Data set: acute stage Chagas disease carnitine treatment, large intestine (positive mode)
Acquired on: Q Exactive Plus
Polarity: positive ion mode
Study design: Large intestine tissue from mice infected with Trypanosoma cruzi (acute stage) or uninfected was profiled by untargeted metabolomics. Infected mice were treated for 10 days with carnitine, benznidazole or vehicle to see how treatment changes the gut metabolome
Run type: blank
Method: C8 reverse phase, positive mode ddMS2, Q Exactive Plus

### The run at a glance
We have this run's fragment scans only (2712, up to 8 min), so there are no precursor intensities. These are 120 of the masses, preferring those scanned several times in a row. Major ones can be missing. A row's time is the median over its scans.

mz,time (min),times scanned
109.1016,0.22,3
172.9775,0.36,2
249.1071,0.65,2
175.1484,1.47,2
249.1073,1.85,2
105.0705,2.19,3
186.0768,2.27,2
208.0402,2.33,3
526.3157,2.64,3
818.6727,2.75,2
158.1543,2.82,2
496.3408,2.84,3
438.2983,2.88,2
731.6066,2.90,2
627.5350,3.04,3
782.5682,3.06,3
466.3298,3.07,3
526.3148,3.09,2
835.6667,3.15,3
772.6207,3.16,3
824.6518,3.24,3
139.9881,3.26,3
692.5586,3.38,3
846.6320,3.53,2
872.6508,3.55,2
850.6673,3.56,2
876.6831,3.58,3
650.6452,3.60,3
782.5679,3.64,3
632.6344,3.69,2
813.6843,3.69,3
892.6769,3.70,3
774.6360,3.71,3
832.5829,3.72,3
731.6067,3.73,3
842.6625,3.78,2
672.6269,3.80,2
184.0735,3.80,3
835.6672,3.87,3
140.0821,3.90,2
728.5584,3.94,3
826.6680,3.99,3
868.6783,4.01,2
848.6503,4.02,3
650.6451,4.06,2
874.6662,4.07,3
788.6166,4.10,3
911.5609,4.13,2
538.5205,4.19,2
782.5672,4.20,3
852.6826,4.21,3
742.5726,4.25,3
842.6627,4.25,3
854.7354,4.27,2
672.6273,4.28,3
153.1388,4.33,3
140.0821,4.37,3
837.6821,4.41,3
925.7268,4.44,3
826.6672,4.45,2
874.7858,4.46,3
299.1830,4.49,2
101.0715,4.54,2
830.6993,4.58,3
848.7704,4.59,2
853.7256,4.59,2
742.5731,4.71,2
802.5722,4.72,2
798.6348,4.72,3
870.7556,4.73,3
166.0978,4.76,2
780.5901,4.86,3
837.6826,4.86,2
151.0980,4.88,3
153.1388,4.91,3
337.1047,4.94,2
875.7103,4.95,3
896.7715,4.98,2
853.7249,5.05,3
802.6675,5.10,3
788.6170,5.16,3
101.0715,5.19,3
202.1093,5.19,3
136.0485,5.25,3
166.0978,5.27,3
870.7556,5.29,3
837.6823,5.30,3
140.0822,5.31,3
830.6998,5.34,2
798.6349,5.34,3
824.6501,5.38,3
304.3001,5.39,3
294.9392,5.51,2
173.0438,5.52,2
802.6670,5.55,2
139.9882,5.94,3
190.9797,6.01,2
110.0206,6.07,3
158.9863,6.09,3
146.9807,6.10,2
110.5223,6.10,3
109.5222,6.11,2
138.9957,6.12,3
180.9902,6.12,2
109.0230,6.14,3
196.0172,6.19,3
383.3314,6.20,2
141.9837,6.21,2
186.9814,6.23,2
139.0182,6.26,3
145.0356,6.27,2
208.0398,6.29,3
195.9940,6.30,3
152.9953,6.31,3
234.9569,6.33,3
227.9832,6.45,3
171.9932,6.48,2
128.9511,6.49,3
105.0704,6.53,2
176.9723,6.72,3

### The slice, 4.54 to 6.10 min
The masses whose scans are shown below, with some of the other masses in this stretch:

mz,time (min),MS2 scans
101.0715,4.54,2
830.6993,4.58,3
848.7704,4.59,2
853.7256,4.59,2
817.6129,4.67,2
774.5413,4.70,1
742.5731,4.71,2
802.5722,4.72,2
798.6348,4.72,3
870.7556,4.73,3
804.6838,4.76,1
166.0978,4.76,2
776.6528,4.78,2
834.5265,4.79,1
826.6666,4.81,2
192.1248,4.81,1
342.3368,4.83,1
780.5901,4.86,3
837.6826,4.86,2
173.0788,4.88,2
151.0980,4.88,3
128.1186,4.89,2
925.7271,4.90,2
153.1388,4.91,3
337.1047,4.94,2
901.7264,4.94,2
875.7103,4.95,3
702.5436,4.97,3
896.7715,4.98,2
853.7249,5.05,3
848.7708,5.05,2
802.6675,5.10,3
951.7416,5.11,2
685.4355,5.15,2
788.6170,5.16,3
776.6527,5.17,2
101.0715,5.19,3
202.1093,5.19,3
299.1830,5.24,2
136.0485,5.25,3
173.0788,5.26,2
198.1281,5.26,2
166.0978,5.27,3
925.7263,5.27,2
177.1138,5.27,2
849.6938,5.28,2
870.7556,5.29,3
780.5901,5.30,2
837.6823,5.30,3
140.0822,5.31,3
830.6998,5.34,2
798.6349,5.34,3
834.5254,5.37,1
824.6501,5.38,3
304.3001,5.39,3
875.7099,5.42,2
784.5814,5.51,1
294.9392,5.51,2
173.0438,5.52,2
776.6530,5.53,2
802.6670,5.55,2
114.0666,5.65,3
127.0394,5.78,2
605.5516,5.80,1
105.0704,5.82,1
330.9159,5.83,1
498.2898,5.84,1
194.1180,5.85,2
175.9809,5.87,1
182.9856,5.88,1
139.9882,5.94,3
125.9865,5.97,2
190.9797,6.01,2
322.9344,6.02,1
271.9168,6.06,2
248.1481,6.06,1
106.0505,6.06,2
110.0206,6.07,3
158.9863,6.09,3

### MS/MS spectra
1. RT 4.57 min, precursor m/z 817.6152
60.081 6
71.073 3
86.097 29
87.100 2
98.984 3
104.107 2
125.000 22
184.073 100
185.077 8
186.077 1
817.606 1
Small ions: 86.097 C5H12N+, 60.081 C3H10N+. No formula scored well. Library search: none.

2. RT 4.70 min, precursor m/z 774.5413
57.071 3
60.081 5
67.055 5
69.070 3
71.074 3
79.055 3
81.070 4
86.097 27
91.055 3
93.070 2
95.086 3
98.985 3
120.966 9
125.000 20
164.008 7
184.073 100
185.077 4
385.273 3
Tentative composition C45H77NO7P+. This scan alone may not settle the call.
Peak assignments:
m/z 184.073 C5H15NO4P+
m/z 125.000 C2H6O4P+
m/z 86.097 C5H12N+
m/z 67.055 C5H7+
m/z 60.081 C3H10N+

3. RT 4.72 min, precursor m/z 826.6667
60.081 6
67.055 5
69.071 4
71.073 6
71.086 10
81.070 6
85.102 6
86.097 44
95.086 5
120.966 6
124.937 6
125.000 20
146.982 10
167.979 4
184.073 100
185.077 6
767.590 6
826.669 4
Tentative composition C46H94NNaO7P+. Class: Glycerophospholipids. Another ion of the same compound would help confirm this.
Peak assignments:
m/z 826.669 C46H94NNaO7P+ (precursor)
m/z 146.982 C2H5NaO4P+
m/z 95.086 C7H11+
m/z 86.097 C5H12N+
m/z 85.102 C6H13+
m/z 81.070 C6H9+
m/z 71.086 C5H11+
m/z 67.055 C5H7+
m/z 60.081 C3H10N+

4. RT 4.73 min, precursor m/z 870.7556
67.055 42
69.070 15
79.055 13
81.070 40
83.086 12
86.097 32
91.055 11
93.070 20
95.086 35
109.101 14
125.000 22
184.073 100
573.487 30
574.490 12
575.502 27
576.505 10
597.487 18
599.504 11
Precursor ion composition C55H100NO6+; no structure assigned.
Peak assignments:
m/z 599.504 C39H67O4+
m/z 109.101 C8H13+
m/z 95.086 C7H11+
m/z 93.070 C7H9+
m/z 91.055 C7H7+
m/z 86.097 C5H12N+
m/z 83.086 C6H11+
m/z 81.070 C6H9+
m/z 79.055 C6H7+
m/z 69.070 C5H9+
m/z 67.055 C5H7+

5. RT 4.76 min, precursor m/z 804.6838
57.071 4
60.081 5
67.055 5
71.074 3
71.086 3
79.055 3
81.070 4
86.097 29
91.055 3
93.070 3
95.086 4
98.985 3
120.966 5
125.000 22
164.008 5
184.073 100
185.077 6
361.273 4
Level 3: PC O-38:0 | C46H94NO7P | [M+H]+.
Peak assignments:
m/z 184.073 C5H15NO4P+
m/z 125.000 C2H6O4P+
m/z 86.097 C5H12N+
m/z 67.055 C5H7+
m/z 60.081 C3H10N+

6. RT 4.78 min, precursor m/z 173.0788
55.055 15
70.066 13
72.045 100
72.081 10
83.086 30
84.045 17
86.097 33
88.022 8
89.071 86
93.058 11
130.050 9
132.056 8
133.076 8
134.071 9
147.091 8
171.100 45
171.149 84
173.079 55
Small ions: 130.050 C5H8NO3+, 70.066 C4H8N+. No formula scored well. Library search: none.

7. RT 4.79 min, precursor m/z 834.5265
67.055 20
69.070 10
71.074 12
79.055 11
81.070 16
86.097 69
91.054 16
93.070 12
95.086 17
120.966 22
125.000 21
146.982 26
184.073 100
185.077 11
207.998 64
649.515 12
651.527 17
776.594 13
Ion formula C44H78NNaO10P+; adduct and structure open. Another ion of the same compound would help confirm this.
Peak assignments:
m/z 207.998 C3H8NNaO6P+
m/z 146.982 C2H5NaO4P+
m/z 95.086 C7H11+
m/z 93.070 C7H9+
m/z 91.054 C7H7+
m/z 86.097 C5H12N+
m/z 81.070 C6H9+
m/z 79.055 C6H7+
m/z 69.070 C5H9+
m/z 67.055 C5H7+

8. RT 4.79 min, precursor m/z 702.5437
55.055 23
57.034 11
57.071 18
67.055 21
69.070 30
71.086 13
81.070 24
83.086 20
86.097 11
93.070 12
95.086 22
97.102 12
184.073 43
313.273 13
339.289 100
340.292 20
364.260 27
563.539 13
Ion formula C39H77NO7P+; adduct and structure open. Class: Glycerophospholipids.
Peak assignments:
m/z 563.539 C37H71O3+
m/z 184.073 C5H15NO4P+
m/z 97.102 C7H13+
m/z 95.086 C7H11+
m/z 93.070 C7H9+
m/z 86.097 C5H12N+
m/z 83.086 C6H11+
m/z 81.070 C6H9+
m/z 71.086 C5H11+
m/z 69.070 C5H9+
m/z 67.055 C5H7+
m/z 57.071 C4H9+
m/z 57.034 C3H5O+
m/z 55.055 C4H7+

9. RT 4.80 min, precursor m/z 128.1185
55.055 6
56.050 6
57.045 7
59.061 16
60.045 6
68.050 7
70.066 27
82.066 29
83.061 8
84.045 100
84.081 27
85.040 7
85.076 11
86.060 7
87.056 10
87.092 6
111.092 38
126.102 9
Ion formula C6H14N3+; adduct and structure open.
Peak assignments:
m/z 111.092 C6H11N2+ (NH3 lost)
m/z 87.092 C4H11N2+ (C2H3N lost)
m/z 85.076 C4H9N2+ (C2H5N lost)
m/z 84.081 C5H10N+ (CH4N2 lost)
m/z 83.061 C4H7N2+ (C2H7N lost)
m/z 82.066 C5H8N+ (CH6N2 lost)
m/z 70.066 C4H8N+ (C2H6N2 lost)
m/z 68.050 C4H6N+ (C2H8N2 lost)
m/z 59.061 C2H7N2+ (C4H7N lost)
m/z 57.045 C2H5N2+ (C4H9N lost)
m/z 56.050 C3H6N+ (C3H8N2 lost)
m/z 55.055 C4H7+ (C2H7N3 lost)

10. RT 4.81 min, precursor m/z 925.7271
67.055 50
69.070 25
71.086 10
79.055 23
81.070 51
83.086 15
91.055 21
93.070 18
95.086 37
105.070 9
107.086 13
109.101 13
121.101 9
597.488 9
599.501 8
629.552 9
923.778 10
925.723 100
Tentative composition C59H98NaO6+.
Peak assignments:
m/z 925.723 C59H98NaO6+ (precursor)
m/z 629.552 C41H73O4+
m/z 599.501 C37H68NaO4+
m/z 109.101 C8H13+
m/z 107.086 C8H11+
m/z 105.070 C8H9+
m/z 95.086 C7H11+
m/z 93.070 C7H9+
m/z 91.055 C7H7+
m/z 83.086 C6H11+
m/z 81.070 C6H9+
m/z 79.055 C6H7+
m/z 71.086 C5H11+
m/z 69.070 C5H9+
m/z 67.055 C5H7+

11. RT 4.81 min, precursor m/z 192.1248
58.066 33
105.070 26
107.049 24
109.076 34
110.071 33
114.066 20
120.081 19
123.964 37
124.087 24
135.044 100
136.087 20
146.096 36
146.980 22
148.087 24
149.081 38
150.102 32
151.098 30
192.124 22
Tentative composition C9H14N5+.
Peak assignments:
m/z 192.124 C9H14N5+ (precursor)
m/z 151.098 C7H11N4+ (C2H3N lost)
m/z 150.102 C8H12N3+ (CH2N2 lost)
m/z 148.087 C8H10N3+ (CH4N2 lost)
m/z 136.087 C7H10N3+ (C2H4N2 lost)
m/z 124.087 C6H10N3+ (C3H4N2 lost)
m/z 110.071 C5H8N3+ (C4H6N2 lost)
m/z 109.076 C6H9N2+ (C3H5N3 lost)
m/z 58.066 C3H8N+

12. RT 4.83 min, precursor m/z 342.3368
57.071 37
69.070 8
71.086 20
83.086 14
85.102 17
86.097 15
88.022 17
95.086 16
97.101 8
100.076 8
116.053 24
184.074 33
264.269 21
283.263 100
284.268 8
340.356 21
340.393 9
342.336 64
Neutral losses: C3H9N to 283.263. Small ions: 100.076 C5H10NO+, 97.101 C7H13+, 95.086 C7H11+, 86.097 C5H12N+, 85.102 C6H13+, 83.086 C6H11+, 71.086 C5H11+, 69.070 C5H9+. No formula scored well. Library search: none.

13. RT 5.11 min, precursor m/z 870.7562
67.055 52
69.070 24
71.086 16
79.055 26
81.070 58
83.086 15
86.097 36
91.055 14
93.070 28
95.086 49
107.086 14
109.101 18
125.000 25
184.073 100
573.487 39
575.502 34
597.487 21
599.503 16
Formula only (level 4): ion C55H100NO6+; adduct uncertain.
Peak assignments:
m/z 599.503 C39H67O4+
m/z 109.101 C8H13+
m/z 107.086 C8H11+
m/z 95.086 C7H11+
m/z 93.070 C7H9+
m/z 91.055 C7H7+
m/z 86.097 C5H12N+
m/z 83.086 C6H11+
m/z 81.070 C6H9+
m/z 79.055 C6H7+
m/z 71.086 C5H11+
m/z 69.070 C5H9+
m/z 67.055 C5H7+

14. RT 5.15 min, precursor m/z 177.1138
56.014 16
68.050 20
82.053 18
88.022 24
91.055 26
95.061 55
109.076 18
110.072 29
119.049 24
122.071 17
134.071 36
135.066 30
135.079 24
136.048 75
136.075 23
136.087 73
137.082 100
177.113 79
Ion formula C9H13N4+; adduct and structure open.
Peak assignments:
m/z 177.113 C9H13N4+ (precursor)
m/z 137.082 C6H9N4+ (C3H4 lost)
m/z 136.087 C7H10N3+ (C2H3N lost)
m/z 136.075 C6H8N4+•
m/z 135.079 C7H9N3+•
m/z 135.066 C6H7N4+ (C3H6 lost)
m/z 134.071 C7H8N3+ (C2H5N lost)
m/z 122.071 C6H8N3+ (C3H5N lost)
m/z 110.072 C5H8N3+ (C4H5N lost)
m/z 109.076 C6H9N2+ (C3H4N2 lost)
m/z 95.061 C5H7N2+ (C4H6N2 lost)
m/z 91.055 C7H7+ (C2H6N4 lost)
m/z 68.050 C4H6N+

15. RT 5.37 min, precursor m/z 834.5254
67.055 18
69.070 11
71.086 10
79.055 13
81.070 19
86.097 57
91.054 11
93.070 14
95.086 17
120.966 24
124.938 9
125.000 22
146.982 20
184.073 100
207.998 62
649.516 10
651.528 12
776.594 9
Ion formula C44H78NNaO10P+; adduct and structure open. Another ion of the same compound would help confirm this.
Peak assignments:
m/z 207.998 C3H8NNaO6P+
m/z 146.982 C2H5NaO4P+
m/z 95.086 C7H11+
m/z 93.070 C7H9+
m/z 91.054 C7H7+
m/z 86.097 C5H12N+
m/z 81.070 C6H9+
m/z 79.055 C6H7+
m/z 71.086 C5H11+
m/z 69.070 C5H9+
m/z 67.055 C5H7+

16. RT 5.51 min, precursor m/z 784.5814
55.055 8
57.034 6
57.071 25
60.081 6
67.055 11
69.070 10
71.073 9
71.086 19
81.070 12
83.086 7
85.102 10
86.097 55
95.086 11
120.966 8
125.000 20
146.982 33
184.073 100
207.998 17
Ion formula C42H84NNaO8P+; adduct and structure open. Class: Glycerophospholipids.
Peak assignments:
m/z 207.998 C3H8NNaO6P+
m/z 146.982 C2H5NaO4P+
m/z 95.086 C7H11+
m/z 86.097 C5H12N+
m/z 85.102 C6H13+
m/z 83.086 C6H11+
m/z 81.070 C6H9+
m/z 71.086 C5H11+
m/z 69.070 C5H9+
m/z 67.055 C5H7+
m/z 60.081 C3H10N+
m/z 57.071 C4H9+
m/z 57.034 C3H5O+
m/z 55.055 C4H7+

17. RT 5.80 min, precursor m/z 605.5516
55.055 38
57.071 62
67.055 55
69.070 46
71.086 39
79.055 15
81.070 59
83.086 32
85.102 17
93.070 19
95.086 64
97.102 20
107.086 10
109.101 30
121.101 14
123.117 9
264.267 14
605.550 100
Precursor ion composition C39H73O4+; no structure assigned.
Peak assignments:
m/z 605.550 C39H73O4+ (precursor)
m/z 123.117 C9H15+
m/z 109.101 C8H13+
m/z 107.086 C8H11+
m/z 97.102 C7H13+
m/z 95.086 C7H11+
m/z 93.070 C7H9+
m/z 85.102 C6H13+
m/z 83.086 C6H11+
m/z 81.070 C6H9+
m/z 79.055 C6H7+
m/z 71.086 C5H11+
m/z 69.070 C5H9+
m/z 67.055 C5H7+
m/z 57.071 C4H9+
m/z 55.055 C4H7+

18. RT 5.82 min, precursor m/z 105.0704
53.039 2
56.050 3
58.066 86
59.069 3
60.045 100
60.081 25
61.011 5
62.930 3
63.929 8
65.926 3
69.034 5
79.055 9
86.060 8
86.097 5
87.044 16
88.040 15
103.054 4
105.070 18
Tentative composition C8H9+. May be an in-source fragment. Much of the strong signal is not assigned to this ion.

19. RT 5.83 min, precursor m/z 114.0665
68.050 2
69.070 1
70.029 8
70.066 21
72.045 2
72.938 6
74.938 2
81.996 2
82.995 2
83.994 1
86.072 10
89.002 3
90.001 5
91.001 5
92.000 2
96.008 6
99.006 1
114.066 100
Ion formula C4H8N3O+; adduct and structure open.

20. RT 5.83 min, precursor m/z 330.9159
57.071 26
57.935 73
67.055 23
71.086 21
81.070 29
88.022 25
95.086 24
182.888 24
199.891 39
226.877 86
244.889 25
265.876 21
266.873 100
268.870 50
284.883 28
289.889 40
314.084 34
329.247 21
Reads as inorganic or metal-containing ion.

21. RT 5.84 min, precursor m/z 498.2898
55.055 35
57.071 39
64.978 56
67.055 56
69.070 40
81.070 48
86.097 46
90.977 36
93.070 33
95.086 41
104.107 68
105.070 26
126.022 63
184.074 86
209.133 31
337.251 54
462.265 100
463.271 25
Small ions: 105.070 C8H9+, 104.107 C5H14NO+, 95.086 C7H11+, 93.070 C7H9+, 86.097 C5H12N+, 81.070 C6H9+, 69.070 C5H9+, 67.055 C5H7+, 57.071 C4H9+, 55.055 C4H7+. Commonly read as 104.107 (choline), though other structures fit. No formula scored well. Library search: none.

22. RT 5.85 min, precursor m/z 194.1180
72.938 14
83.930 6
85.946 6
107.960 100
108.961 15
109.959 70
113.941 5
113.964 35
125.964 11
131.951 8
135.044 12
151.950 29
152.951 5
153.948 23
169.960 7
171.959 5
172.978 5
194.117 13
Tentative composition C11H16NO2+. This scan alone may not settle the call. Much of the strong signal is not assigned to this ion.

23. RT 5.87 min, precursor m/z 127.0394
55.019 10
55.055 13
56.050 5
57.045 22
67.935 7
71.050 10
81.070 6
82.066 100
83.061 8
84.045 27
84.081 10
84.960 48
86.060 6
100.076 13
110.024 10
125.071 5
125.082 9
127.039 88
Small ions: 71.050 C4H7O+, 57.045 C2H5N2+, 55.055 C4H7+, 55.019 C3H3O+. No formula scored well. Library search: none.

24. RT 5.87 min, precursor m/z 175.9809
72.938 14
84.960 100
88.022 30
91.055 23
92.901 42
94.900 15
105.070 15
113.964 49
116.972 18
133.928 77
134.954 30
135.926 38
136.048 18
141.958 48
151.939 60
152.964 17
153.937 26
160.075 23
Reads as inorganic or metal-containing ion.

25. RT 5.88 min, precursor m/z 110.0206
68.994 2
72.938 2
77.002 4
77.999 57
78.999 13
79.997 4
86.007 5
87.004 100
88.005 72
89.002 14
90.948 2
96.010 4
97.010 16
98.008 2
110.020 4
Reads as inorganic or metal-containing ion. This scan alone may not settle the call.

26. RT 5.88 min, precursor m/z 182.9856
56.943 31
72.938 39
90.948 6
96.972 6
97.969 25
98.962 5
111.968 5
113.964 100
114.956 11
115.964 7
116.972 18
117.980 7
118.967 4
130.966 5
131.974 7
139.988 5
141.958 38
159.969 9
Reads as inorganic or metal-containing ion.

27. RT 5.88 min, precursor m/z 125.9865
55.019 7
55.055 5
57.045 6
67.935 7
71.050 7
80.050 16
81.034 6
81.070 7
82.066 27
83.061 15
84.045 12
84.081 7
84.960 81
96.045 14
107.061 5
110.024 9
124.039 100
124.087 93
No formula scored well. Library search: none.

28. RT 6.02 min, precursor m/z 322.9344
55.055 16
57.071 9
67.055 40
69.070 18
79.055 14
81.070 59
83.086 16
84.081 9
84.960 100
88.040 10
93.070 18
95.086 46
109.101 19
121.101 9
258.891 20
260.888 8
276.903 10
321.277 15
Small ions: 109.101 C8H13+, 95.086 C7H11+, 93.070 C7H9+, 88.040 C3H6NO2+, 84.081 C5H10N+, 83.086 C6H11+, 81.070 C6H9+, 79.055 C6H7+, 69.070 C5H9+, 67.055 C5H7+, 55.055 C4H7+. No formula scored well. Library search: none.

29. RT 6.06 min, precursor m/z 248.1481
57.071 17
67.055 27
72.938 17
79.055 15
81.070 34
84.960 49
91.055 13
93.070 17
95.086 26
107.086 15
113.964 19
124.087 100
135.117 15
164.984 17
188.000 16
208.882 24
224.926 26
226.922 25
Small ions: 135.117 C10H15+, 124.087 C6H10N3+, 107.086 C8H11+, 95.086 C7H11+, 93.070 C7H9+, 91.055 C7H7+, 81.070 C6H9+, 79.055 C6H7+, 67.055 C5H7+. No formula scored well. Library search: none.

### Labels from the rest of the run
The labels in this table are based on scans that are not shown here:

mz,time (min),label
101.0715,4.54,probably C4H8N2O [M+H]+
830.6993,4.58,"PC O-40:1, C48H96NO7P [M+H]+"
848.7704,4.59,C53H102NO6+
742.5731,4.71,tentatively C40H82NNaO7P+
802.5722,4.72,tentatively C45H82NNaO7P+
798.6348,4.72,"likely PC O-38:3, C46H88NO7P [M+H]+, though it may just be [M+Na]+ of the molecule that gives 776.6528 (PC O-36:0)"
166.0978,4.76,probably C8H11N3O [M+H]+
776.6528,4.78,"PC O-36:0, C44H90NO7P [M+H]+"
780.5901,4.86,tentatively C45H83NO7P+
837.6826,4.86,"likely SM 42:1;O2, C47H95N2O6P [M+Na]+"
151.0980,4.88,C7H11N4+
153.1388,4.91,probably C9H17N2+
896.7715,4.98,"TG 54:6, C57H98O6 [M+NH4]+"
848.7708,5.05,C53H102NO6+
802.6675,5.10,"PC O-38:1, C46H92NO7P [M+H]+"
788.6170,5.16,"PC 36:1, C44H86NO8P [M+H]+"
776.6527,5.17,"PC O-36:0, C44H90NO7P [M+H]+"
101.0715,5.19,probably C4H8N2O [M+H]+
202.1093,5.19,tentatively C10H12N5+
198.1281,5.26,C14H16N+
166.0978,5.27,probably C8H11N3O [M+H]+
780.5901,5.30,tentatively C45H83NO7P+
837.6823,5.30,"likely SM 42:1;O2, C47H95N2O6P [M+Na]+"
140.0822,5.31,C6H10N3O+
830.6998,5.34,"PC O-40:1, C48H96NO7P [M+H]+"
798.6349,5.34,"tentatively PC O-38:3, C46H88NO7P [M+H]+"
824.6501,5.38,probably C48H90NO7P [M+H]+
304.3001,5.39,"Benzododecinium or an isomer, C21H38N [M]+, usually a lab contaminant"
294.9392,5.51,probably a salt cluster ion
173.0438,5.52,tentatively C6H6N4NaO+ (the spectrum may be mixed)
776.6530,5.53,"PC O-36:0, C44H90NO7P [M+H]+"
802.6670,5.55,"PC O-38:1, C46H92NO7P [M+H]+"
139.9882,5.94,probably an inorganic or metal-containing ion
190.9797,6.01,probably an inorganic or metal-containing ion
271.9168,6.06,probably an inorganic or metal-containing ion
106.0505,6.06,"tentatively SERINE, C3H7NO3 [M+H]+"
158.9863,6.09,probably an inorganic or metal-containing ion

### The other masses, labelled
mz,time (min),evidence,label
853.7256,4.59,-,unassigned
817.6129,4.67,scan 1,unassigned
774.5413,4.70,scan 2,tentatively C45H77NO7P+
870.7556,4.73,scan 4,C55H100NO6+
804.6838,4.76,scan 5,"PC O-38:0, C46H94NO7P [M+H]+"
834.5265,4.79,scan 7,probably C44H78NNaO10P+
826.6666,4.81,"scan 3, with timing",probably [M+Na]+ of the molecule that gives 804.6838 (PC O-38:0)
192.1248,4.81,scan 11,tentatively C9H14N5+
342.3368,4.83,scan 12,unassigned
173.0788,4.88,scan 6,unassigned
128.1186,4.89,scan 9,C6H14N3+
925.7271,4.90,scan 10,tentatively C59H98NaO6+
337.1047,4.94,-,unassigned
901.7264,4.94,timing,probably [M+Na]+ of the molecule that gives 896.7715 (TG 54:6)
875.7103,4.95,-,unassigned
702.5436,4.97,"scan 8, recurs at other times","C39H77NO7P+ (perhaps background, or a peak's tail)"
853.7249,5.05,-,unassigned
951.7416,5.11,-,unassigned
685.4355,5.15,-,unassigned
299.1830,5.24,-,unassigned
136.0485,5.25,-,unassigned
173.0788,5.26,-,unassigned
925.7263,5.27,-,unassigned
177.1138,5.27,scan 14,C9H13N4+
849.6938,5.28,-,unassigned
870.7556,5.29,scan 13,C55H100NO6+
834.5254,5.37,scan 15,probably C44H78NNaO10P+
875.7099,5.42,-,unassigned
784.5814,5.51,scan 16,C42H84NNaO8P+
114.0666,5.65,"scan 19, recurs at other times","probably C4H8N3O+ (perhaps background, or a peak's tail)"
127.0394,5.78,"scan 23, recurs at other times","unassigned (perhaps background, or a peak's tail)"
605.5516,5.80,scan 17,C39H73O4+
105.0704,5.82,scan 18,tentatively C8H9+ (the spectrum may be mixed)
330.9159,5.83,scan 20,probably an inorganic or metal-containing ion
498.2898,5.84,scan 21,unassigned
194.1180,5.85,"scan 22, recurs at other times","tentatively C11H16NO2+ (the spectrum may be mixed) (perhaps background, or a peak's tail)"
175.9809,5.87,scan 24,probably an inorganic or metal-containing ion
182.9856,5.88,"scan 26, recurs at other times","probably an inorganic or metal-containing ion (perhaps background, or a peak's tail)"
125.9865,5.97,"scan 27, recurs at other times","unassigned (perhaps background, or a peak's tail)"
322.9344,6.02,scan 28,unassigned
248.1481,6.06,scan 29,unassigned
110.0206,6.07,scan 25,probably an inorganic or metal-containing ion

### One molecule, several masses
- At 4.76 min, 2 masses probably come from one molecule, PC O-38:0 (C46H94NO7P): 804.6838 [M+H]+ and 826.6666 [M+Na]+.
- At 4.98 min, 2 masses probably come from one molecule, TG 54:6 (C57H98O6): 896.7715 [M+NH4]+ and 901.7264 [M+Na]+.